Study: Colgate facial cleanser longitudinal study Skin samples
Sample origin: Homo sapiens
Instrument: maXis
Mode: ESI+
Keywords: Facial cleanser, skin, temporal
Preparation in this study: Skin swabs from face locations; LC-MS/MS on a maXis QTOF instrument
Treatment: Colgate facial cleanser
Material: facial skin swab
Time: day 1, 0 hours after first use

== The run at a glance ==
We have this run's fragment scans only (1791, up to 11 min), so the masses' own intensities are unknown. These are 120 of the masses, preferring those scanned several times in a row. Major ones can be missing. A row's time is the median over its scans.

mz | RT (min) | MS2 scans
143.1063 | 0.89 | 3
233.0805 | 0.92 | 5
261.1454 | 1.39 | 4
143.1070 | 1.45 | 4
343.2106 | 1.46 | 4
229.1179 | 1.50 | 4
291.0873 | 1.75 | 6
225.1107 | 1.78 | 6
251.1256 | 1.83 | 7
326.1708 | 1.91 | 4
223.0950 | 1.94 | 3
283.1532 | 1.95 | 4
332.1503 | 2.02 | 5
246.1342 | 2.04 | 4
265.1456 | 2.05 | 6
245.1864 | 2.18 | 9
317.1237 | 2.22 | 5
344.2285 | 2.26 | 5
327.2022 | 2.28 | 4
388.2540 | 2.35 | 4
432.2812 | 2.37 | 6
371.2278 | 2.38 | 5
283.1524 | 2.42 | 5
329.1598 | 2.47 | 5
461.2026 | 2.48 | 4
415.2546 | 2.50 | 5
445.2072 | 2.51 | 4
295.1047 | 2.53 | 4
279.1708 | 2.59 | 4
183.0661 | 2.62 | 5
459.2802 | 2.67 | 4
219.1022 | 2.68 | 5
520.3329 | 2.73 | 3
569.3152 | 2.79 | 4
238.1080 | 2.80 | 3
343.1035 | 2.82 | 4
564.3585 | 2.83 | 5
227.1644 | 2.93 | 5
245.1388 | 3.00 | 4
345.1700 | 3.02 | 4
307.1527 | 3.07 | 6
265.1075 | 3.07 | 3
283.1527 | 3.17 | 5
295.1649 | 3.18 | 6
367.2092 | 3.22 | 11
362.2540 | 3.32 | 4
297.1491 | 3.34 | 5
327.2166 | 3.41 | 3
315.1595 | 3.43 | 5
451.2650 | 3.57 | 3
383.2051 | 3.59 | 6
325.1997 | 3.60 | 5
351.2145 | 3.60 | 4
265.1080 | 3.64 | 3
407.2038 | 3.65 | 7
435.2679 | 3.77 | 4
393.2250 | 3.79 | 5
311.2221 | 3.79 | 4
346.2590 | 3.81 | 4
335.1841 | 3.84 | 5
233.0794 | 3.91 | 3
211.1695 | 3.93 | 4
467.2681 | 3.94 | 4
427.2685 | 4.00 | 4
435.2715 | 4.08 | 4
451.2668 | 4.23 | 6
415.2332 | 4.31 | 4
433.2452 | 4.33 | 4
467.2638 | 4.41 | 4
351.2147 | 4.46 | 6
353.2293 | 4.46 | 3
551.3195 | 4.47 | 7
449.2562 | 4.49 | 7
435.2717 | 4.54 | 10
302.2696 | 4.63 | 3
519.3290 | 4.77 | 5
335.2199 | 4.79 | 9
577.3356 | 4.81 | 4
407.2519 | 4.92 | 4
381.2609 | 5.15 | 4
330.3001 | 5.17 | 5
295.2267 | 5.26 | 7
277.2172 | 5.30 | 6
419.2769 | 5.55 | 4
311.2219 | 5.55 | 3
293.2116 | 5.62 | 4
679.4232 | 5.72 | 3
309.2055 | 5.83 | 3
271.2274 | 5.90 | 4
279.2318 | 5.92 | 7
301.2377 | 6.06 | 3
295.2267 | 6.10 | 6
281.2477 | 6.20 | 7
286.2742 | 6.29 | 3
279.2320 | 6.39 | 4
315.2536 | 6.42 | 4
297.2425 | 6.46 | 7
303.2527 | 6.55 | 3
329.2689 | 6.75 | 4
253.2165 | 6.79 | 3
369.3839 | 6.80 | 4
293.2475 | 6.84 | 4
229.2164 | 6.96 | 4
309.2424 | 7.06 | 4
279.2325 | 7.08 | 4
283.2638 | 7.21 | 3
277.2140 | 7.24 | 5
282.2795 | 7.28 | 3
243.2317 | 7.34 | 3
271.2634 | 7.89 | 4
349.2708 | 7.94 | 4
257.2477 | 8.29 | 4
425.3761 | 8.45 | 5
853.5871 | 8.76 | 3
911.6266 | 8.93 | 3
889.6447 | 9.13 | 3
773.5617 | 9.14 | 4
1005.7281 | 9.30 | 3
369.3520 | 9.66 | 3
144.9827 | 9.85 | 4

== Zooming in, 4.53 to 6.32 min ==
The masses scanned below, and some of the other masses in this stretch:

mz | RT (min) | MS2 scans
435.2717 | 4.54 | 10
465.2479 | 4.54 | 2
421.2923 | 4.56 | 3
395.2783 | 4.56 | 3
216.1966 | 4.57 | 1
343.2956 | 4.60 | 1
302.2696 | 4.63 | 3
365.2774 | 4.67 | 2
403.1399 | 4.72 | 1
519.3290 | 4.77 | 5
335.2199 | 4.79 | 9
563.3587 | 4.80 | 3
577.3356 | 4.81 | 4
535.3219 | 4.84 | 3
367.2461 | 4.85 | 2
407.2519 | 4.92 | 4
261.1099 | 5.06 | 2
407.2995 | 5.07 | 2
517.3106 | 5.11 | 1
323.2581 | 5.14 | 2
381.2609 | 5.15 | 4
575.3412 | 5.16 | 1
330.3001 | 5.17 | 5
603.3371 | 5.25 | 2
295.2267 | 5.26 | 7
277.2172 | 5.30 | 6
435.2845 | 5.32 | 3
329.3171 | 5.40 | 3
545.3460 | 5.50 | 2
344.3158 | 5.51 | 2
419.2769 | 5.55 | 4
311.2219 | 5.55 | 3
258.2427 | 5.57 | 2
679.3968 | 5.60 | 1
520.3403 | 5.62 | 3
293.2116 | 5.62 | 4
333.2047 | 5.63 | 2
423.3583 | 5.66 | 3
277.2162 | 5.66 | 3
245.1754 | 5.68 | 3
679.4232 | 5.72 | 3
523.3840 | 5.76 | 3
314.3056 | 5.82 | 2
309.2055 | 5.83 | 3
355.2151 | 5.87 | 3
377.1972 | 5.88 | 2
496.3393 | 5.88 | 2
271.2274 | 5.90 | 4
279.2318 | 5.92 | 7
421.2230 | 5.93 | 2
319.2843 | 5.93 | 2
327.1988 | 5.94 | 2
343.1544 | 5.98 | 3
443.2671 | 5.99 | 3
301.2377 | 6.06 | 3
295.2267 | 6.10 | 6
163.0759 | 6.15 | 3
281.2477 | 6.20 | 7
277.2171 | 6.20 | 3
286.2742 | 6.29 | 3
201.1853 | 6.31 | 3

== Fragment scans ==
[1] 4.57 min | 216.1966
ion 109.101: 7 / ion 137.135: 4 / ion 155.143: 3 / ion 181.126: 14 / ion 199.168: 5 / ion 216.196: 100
Best ion formula, uncertain: C12H26NO2+.

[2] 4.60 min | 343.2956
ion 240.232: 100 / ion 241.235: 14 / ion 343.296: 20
Composition C19H39N2O3+; not identified further. Likely class: Carboxylic acids and derivatives.
Annotated peaks:
  240.232: C15H30NO+
  343.296: C19H39N2O3+ precursor

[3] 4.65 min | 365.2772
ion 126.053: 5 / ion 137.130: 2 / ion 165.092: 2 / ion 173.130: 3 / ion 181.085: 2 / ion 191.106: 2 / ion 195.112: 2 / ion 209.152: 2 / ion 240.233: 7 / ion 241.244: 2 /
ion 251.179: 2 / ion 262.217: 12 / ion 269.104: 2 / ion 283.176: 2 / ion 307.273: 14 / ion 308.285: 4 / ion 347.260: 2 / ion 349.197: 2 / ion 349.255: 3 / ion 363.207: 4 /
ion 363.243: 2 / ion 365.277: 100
Lauramidopropyl betaine, CCCCCCCCCCCC(=O)NCCC[N+](C)(C)CC(=O)[O-] or a close isomer (C19H38N2O3, [M+Na]+).
Annotated peaks:
  126.053: C4H9NNaO2+
  165.092: C10H13O2+
  181.085: C10H13O3+
  191.106: C12H15O2+
  240.233: C15H30NO+
  262.217: C17H28NO+
  365.277: C19H38N2NaO3+ precursor

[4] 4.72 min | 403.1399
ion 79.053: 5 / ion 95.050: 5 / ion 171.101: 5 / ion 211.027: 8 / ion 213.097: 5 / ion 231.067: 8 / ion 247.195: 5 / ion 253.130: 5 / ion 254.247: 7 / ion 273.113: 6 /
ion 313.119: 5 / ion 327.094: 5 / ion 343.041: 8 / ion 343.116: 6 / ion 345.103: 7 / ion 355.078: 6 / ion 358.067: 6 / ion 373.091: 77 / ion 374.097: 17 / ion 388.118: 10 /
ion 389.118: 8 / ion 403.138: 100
C21H23O8+; most likely C21H22O8 as [M+H]+. No structure assigned. Likely class: Flavonoids.
Ranked candidates for C21H22O8 [M+H]+:
  Nobiletin, COc1ccc(-c2cc(=O)c3c(OC)c(OC)c(OC)c(OC)c3o2)cc1OC (10%)
  COc1ccc(OC)c(-c2cc(=O)c3c(OC)c(OC)c(OC)c(OC)c3o2)c1 (5%)
  Hexamethylquercetagetin, COc1ccc(-c2oc3cc(OC)c(OC)c(OC)c3c(=O)c2OC)cc1OC (4%)
  something else (81%)
Annotated peaks:
  79.053: C6H7+
  95.050: C6H7O+
  171.101: C9H15O3+
  273.113: C16H17O4+
  343.116: C19H19O6+ loss of C2H4O2
  373.091: C19H17O8+ loss of C2H6
  403.138: C21H23O8+ precursor

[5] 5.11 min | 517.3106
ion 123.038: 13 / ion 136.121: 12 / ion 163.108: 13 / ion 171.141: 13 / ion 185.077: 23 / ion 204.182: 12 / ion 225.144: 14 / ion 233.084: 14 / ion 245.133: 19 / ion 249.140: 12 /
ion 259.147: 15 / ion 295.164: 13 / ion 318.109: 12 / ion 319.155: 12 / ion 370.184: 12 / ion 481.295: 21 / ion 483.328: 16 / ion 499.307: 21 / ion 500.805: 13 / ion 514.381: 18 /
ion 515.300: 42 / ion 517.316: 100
Best ion formula, uncertain: C30H45O7+. The call may need more than this one scan.

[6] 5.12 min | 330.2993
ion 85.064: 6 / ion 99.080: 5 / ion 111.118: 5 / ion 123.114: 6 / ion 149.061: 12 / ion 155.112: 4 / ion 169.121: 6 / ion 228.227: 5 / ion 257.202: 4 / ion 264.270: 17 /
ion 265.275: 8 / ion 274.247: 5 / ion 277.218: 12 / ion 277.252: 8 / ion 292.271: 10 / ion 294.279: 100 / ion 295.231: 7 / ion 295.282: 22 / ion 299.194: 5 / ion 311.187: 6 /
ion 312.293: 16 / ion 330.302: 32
Composition C19H40NO3+; not identified further.
Annotated peaks:
  85.064: C5H9O+
  99.080: C6H11O+
  111.118: C8H15+
  169.121: C10H17O2+
  264.270: C18H34N+
  277.252: C19H33O+ loss of 2 H2O + NH3
  294.279: C19H36NO+ loss of 2 H2O

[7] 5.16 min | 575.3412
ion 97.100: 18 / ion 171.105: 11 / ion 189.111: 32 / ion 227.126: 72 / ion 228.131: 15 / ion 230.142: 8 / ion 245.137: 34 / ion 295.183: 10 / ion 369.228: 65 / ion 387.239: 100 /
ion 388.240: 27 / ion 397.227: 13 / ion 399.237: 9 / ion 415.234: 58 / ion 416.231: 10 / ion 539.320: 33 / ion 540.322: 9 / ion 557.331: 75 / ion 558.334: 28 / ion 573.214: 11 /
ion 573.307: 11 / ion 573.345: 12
C29H51O11+; most likely C29H50O11 as [M+H]+. No structure assigned. Likely class: Glycerolipids.
Annotated peaks:
  97.100: C7H13+
  189.111: C9H17O4+
  227.126: C12H19O4+
  245.137: C12H21O5+
  369.228: C20H33O6+
  387.239: C20H35O7+
  399.237: C21H35O7+
  415.234: C21H35O8+
  539.320: C29H47O9+ loss of 2 H2O
  557.331: C29H49O10+ loss of H2O

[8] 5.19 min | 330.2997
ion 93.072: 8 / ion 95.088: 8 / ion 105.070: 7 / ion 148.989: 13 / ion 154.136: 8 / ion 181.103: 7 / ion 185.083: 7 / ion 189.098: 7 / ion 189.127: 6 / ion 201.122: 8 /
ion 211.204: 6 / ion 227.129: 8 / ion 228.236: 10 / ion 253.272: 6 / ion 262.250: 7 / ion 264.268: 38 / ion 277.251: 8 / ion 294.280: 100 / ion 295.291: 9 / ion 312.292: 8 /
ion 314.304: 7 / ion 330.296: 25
Composition C19H40NO3+; not identified further.
Annotated peaks:
  105.070: C8H9+
  211.204: C14H27O+
  264.268: C18H34N+
  277.251: C19H33O+ loss of 2 H2O + NH3
  294.280: C19H36NO+ loss of 2 H2O
  330.296: C19H40NO3+ precursor

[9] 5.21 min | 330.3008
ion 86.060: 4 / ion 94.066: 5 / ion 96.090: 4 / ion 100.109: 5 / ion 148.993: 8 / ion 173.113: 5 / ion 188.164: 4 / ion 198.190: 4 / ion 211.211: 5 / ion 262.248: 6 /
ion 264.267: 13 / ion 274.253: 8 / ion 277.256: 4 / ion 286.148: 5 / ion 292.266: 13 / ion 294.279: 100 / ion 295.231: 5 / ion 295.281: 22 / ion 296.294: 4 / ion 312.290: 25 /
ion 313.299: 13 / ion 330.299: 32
C19H40NO3+; most likely C19H39NO3 as [M+H]+. No structure assigned.
Annotated peaks:
  94.066: C6H8N+
  188.164: C10H22NO2+
  264.267: C18H34N+
  294.279: C19H36NO+ loss of 2 H2O
  312.290: C19H38NO2+ loss of H2O
  330.299: C19H40NO3+ precursor

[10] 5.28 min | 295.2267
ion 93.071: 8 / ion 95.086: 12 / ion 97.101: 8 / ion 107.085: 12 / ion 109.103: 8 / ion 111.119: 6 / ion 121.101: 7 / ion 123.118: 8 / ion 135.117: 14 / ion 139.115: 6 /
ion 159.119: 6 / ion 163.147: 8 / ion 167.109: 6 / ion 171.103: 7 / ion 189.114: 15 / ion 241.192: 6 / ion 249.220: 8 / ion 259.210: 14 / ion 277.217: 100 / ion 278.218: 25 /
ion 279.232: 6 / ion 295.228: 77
Composition C18H31O3+; not identified further.
Annotated peaks:
  93.071: C7H9+
  95.086: C7H11+
  97.101: C7H13+
  107.085: C8H11+
  121.101: C9H13+
  123.118: C9H15+
  135.117: C10H15+
  163.147: C12H19+
  249.220: C17H29O+ loss of CH2O2
  277.217: C18H29O2+ loss of H2O
  295.228: C18H31O3+ precursor

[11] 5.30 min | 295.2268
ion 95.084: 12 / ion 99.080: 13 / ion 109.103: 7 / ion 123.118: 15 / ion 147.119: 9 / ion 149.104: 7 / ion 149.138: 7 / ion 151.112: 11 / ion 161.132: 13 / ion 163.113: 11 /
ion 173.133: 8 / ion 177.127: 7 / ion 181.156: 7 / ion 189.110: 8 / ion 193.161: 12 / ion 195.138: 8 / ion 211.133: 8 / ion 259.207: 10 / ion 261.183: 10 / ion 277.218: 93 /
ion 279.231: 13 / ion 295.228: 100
Composition C18H31O3+; not identified further.
Annotated peaks:
  95.084: C7H11+
  99.080: C6H11O+
  123.118: C9H15+
  151.112: C10H15O+
  161.132: C12H17+
  163.113: C11H15O+
  177.127: C12H17O+
  195.138: C12H19O2+
  211.133: C12H19O3+ loss of C6H12
  259.207: C18H27O+ loss of 2 H2O
  261.183: C17H25O2+
  277.218: C18H29O2+ loss of H2O
  295.228: C18H31O3+ precursor

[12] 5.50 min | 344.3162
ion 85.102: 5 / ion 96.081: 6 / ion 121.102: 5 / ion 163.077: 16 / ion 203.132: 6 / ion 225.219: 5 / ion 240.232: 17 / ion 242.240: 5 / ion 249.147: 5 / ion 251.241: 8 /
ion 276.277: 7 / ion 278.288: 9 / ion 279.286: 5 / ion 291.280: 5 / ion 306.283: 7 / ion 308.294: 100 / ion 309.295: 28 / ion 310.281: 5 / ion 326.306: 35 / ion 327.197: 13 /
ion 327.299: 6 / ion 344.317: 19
Composition C20H42NO3+; not identified further.
Annotated peaks:
  85.102: C6H13+
  96.081: C6H10N+
  225.219: C15H29O+
  240.232: C15H30NO+
  308.294: C20H38NO+ loss of 2 H2O
  326.306: C20H40NO2+ loss of H2O
  344.317: C20H42NO3+ precursor

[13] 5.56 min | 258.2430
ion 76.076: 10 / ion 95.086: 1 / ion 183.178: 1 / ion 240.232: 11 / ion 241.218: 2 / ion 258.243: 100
C15H32NO2+; most likely C15H31NO2 as [M+H]+. No structure assigned. Likely class: Fatty Acyls.
Ranked candidates for C15H31NO2 [M+H]+:
  Lauric isopropanolamide, CCCCCCCCCCCC(=O)NCC(C)O (14%)
  N-(3-hydroxypropyl)dodecanamide, CCCCCCCCCCCC(=O)NCCCO (3%)
  something else (83%)
Annotated peaks:
  76.076: C3H10NO+
  95.086: C7H11+
  240.232: C15H30NO+ loss of H2O
  258.243: C15H32NO2+ precursor

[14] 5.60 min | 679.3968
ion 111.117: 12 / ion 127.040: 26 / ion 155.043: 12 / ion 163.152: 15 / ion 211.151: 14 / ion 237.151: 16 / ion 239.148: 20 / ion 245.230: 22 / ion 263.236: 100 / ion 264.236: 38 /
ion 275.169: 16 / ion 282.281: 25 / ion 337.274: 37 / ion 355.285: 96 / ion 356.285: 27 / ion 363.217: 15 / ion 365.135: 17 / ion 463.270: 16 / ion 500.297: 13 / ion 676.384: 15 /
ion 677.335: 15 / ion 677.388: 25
C38H48FN10O+ fits the precursor's mass; [M+H]+ of C38H47FN10O. Structure not assigned.
Annotated peaks:
  111.117: C8H15+
  127.040: C4H4FN4+
  211.151: C13H20FO+
  237.151: C12H18FN4+
  282.281: C18H36NO+
  337.274: C19H34FN4+
  356.285: C15H34N9O+

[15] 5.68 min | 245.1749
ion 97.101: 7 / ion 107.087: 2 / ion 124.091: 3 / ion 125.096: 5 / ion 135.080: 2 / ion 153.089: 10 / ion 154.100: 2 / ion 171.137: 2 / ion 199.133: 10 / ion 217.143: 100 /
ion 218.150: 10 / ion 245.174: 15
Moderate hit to Diethyl azelate, CCOC(=O)CCCCCCCC(=O)OCC; C13H24O4 as [M+H]+. The formula is firmer than the structure. Compound class: Lipids and lipid-like molecules > Fatty Acyls.
Annotated peaks:
  97.101: C7H13+
  107.087: C8H11+
  125.096: C8H13O+
  171.137: C10H19O2+ loss of C3H6O2
  199.133: C11H19O3+ loss of C2H6O
  217.143: C11H21O4+ loss of C2H4
  245.174: C13H25O4+ precursor

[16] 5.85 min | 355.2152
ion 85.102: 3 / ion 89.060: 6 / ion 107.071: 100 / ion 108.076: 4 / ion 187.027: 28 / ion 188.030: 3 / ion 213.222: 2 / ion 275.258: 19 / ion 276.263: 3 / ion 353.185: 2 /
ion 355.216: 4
Likely 2-(2-dodecoxyethoxy)ethyl hydrogen sulfate, CCCCCCCCCCCCOCCOCCOS(=O)(=O)O or a close isomer (C16H34O6S, [M+H]+). Likely class: Organic sulfuric acids and derivatives.
Annotated peaks:
  89.060: C4H9O2+
  107.071: C4H11O3+
  187.027: C4H11O6S+
  275.258: C16H35O3+ loss of SO3
  355.216: C16H35O6S+ precursor

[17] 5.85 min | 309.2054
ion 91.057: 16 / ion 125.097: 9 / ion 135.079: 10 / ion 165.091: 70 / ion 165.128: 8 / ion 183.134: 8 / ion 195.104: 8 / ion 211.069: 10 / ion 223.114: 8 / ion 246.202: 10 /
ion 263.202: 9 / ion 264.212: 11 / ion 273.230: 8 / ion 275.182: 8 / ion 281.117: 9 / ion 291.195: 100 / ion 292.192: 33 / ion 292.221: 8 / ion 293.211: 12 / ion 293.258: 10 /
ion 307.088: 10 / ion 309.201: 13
Composition C18H29O4+; not identified further.
Annotated peaks:
  125.097: C8H13O+
  135.079: C9H11O+
  165.091: C10H13O2+
  165.128: C11H17O+
  291.195: C18H27O3+ loss of H2O

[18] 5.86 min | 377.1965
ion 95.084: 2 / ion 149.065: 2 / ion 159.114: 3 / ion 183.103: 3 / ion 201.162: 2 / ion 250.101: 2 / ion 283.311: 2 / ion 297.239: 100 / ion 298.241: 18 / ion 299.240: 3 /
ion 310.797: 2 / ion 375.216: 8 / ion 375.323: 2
Appears at about the same time as scan 16, and the two masses fit one molecule, C16H34O6S, as [M+H]+ there and [M+Na]+ here. So this ion is probably C16H34NaO6S+.
Ranked candidates for C16H34O6S [M+Na]+:
  2-(2-dodecoxyethoxy)ethyl hydrogen sulfate, CCCCCCCCCCCCOCCOCCOS(=O)(=O)O (46%)
  something else (54%)
Annotated peaks:
  297.239: C16H34NaO3+ loss of SO3

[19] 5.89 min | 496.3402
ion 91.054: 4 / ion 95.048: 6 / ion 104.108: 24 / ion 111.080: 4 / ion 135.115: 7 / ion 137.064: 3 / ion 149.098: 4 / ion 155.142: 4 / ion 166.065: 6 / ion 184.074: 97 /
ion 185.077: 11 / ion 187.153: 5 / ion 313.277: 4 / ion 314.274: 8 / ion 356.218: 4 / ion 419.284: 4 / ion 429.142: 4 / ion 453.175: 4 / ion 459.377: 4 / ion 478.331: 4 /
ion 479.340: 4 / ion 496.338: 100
Fragments are those of a lysophosphatidylcholine. Mass fits LPC 16:0, C24H50NO7P, as [M+H]+.
Annotated peaks:
  91.054: C7H7+
  95.048: C6H7O+
  104.108: C5H14NO+
  111.080: C7H11O+
  166.065: C12H8N+
  356.218: C15H35NO6P+
  478.331: C24H49NO6P+ loss of H2O
  496.338: C24H51NO7P+ precursor

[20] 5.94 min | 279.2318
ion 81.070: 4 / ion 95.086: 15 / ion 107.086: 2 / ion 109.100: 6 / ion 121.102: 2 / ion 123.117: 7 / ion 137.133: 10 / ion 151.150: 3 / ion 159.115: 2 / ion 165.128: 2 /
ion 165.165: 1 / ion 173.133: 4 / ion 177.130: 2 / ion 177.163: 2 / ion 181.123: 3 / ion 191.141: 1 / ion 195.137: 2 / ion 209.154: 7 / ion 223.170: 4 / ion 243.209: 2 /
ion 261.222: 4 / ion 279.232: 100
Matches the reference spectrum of FA 18:3: C18H30O2, ion [M+H]+. Belongs to fatty acid.
Annotated peaks:
  81.070: C6H9+
  95.086: C7H11+
  107.086: C8H11+
  109.100: C8H13+
  121.102: C9H13+
  123.117: C9H15+
  137.133: C10H17+
  165.128: C11H17O+
  165.165: C12H21+
  177.163: C13H21+
  181.123: C11H17O2+ loss of C7H14
  191.141: C13H19O+ loss of C5H12O
  195.137: C12H19O2+ loss of C6H12
  209.154: C13H21O2+ loss of C5H10
  223.170: C14H23O2+ loss of C4H8
  243.209: C18H27+ loss of 2 H2O
  261.222: C18H29O+ loss of H2O
  279.232: C18H31O2+ precursor

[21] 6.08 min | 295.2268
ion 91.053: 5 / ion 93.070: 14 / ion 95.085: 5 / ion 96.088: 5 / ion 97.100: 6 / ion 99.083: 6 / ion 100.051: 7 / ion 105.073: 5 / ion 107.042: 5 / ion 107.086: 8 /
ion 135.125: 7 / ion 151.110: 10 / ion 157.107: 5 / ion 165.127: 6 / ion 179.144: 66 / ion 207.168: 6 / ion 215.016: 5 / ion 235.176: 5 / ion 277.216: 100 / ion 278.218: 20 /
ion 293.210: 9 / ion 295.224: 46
Composition C18H31O3+; not identified further. Likely class: Fatty Acyls.
Annotated peaks:
  93.070: C7H9+
  95.085: C7H11+
  97.100: C7H13+
  107.086: C8H11+
  151.110: C10H15O+
  165.127: C11H17O+
  179.144: C12H19O+
  277.216: C18H29O2+ loss of H2O
  295.224: C18H31O3+ precursor

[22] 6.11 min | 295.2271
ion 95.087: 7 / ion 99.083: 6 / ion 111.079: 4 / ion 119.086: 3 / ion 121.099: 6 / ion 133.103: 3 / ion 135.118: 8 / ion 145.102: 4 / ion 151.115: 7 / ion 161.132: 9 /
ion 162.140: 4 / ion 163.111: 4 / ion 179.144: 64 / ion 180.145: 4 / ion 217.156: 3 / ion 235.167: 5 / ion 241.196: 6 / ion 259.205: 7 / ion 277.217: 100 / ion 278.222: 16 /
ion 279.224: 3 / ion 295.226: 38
Composition C18H31O3+; not identified further.
Annotated peaks:
  145.102: C11H13+
  161.132: C12H17+
  163.111: C11H15O+
  179.144: C12H19O+
  241.196: C18H25+ loss of 3 H2O
  259.205: C18H27O+ loss of 2 H2O
  277.217: C18H29O2+ loss of H2O
  295.226: C18H31O3+ precursor

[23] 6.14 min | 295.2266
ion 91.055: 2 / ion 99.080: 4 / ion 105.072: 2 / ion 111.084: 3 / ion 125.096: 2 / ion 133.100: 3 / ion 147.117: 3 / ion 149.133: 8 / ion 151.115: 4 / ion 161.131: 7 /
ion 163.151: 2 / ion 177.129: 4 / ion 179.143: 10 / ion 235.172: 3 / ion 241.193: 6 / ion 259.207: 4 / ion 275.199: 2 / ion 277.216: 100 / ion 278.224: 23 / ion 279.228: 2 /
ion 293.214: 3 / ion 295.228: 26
C18H31O3+; most likely C18H30O3 as [M+H]+. No structure assigned.
Annotated peaks:
  99.080: C6H11O+
  149.133: C11H17+
  161.131: C12H17+
  179.143: C12H19O+
  241.193: C18H25+ loss of 3 H2O
  277.216: C18H29O2+ loss of H2O
  295.228: C18H31O3+ precursor

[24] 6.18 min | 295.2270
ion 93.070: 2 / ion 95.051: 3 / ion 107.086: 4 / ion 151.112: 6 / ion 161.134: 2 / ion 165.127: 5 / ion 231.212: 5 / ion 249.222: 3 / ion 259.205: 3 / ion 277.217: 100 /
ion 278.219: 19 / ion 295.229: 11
Tentative: FA 18:3;O (C18H30O3, [M+H]+). (fatty acid).
Annotated peaks:
  151.112: C10H15O+
  165.127: C11H17O+
  231.212: C17H27+ loss of CH2O2 + H2O
  249.222: C17H29O+ loss of CH2O2
  259.205: C18H27O+ loss of 2 H2O
  277.217: C18H29O2+ loss of H2O
  295.229: C18H31O3+ precursor

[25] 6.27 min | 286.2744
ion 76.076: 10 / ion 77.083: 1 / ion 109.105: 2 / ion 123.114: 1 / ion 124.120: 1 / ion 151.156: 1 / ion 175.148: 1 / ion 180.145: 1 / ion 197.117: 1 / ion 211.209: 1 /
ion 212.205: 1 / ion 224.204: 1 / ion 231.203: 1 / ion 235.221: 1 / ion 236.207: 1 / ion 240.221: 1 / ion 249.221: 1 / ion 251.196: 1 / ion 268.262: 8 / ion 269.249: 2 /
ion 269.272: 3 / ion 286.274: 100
C17H36NO2+; most likely C17H35NO2 as [M+H]+. No structure assigned. Likely class: Fatty Acyls.
Ranked candidates for C17H35NO2 [M+H]+:
  N-(2-hydroxypropyl)tetradecanamide, CCCCCCCCCCCCCC(=O)NCC(C)O (38%)
  something else (62%)
Annotated peaks:
  76.076: C3H10NO+
  268.262: C17H34NO+ loss of H2O
  269.249: C17H33O2+ loss of NH3
  286.274: C17H36NO2+ precursor

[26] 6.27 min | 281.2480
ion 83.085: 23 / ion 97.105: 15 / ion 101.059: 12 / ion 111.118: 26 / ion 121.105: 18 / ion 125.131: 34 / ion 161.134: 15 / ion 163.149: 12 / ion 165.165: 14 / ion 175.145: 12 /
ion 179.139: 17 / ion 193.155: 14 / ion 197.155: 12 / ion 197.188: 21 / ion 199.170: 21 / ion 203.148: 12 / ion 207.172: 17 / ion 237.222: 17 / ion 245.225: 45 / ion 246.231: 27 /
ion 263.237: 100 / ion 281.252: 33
Lipid FA 18:2 (C18H32O2, [M+H]+); chains and positions are not fixed.
Annotated peaks:
  83.085: C6H11+
  101.059: C5H9O2+
  125.131: C9H17+
  163.149: C12H19+
  197.155: C12H21O2+ loss of C6H12
  197.188: C13H25O+ loss of C5H8O
  199.170: C12H23O2+ loss of C6H10
  237.222: C16H29O+ loss of C2H4O
  245.225: C18H29+ loss of 2 H2O
  263.237: C18H31O+ loss of H2O

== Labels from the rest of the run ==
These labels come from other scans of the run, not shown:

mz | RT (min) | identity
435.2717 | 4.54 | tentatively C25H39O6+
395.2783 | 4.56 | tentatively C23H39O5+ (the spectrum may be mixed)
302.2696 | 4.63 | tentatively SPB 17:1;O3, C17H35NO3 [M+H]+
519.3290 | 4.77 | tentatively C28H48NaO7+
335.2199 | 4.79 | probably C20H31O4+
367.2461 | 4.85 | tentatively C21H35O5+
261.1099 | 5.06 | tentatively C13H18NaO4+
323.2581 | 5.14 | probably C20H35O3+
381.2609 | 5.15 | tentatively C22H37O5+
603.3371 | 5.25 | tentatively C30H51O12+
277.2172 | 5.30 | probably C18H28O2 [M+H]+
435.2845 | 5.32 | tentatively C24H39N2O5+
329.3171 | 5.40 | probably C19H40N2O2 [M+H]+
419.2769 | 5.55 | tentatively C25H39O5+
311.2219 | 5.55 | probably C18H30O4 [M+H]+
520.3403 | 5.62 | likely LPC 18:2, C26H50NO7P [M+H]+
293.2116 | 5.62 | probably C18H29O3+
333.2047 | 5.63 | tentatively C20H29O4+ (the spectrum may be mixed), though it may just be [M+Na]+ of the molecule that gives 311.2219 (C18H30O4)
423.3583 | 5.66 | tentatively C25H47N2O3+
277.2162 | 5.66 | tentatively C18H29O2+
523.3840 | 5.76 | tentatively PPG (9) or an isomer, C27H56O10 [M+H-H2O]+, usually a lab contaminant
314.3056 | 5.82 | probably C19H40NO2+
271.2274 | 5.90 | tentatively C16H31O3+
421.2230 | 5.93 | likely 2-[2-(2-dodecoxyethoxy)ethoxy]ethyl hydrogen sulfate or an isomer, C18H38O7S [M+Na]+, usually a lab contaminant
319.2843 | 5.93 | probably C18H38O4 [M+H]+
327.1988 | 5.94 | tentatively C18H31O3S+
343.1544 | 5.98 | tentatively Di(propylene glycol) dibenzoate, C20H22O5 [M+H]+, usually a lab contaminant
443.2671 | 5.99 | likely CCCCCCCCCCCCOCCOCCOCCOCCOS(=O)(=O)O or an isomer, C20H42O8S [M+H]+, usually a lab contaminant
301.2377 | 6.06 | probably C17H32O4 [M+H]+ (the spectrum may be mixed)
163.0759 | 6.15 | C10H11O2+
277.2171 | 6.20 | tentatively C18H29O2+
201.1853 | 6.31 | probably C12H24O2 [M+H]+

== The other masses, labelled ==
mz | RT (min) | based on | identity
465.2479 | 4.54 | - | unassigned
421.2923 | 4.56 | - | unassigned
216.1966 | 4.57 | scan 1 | tentatively C12H26NO2+
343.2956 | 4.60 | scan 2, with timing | probably [M+H]+ of the molecule that gives 365.2774 (Lauramidopropyl betaine or an isomer), usually a lab contaminant
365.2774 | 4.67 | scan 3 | Lauramidopropyl betaine or an isomer, C19H38N2O3 [M+Na]+, usually a lab contaminant
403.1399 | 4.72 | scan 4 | probably C21H22O8 [M+H]+
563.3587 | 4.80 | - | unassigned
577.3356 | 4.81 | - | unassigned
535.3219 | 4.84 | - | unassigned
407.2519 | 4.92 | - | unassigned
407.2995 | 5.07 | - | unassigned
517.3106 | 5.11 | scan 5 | tentatively C30H45O7+
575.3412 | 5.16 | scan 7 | probably C29H50O11 [M+H]+
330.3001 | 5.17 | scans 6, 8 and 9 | probably C19H39NO3 [M+H]+
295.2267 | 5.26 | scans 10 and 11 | C18H31O3+
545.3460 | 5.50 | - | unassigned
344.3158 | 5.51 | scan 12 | C20H42NO3+
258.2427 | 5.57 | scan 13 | probably C15H31NO2 [M+H]+
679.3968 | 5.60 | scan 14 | probably C38H47FN10O [M+H]+
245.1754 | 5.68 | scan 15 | tentatively Diethyl azelate or an isomer, C13H24O4 [M+H]+, usually a lab contaminant
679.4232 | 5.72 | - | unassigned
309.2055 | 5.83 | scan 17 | C18H29O4+
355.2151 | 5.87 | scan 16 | likely 2-(2-dodecoxyethoxy)ethyl hydrogen sulfate or an isomer, C16H34O6S [M+H]+, usually a lab contaminant
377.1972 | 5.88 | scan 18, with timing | probably [M+Na]+ of the molecule that gives 355.2151 (likely 2-(2-dodecoxyethoxy)ethyl hydrogen sulfate or an isomer), usually a lab contaminant
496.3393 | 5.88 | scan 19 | LPC 16:0, C24H50NO7P [M+H]+
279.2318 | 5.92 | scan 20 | putatively FA 18:3, C18H30O2 [M+H]+
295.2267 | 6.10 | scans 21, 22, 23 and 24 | tentatively FA 18:3;O or an isomer, C18H30O3 [M+H]+
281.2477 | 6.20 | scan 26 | FA 18:2, C18H32O2 [M+H]+
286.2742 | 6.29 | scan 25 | probably C17H35NO2 [M+H]+

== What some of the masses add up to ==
- At 4.67 min, 2 masses probably come from one molecule, Lauramidopropyl betaine or an isomer (C19H38N2O3), usually a lab contaminant: 365.2774 [M+Na]+ and 343.2956 [M+H]+.
- At 5.87 min, 2 masses probably come from one molecule, likely 2-(2-dodecoxyethoxy)ethyl hydrogen sulfate or an isomer (C16H34O6S), usually a lab contaminant: 355.2151 [M+H]+ and 377.1972 [M+Na]+.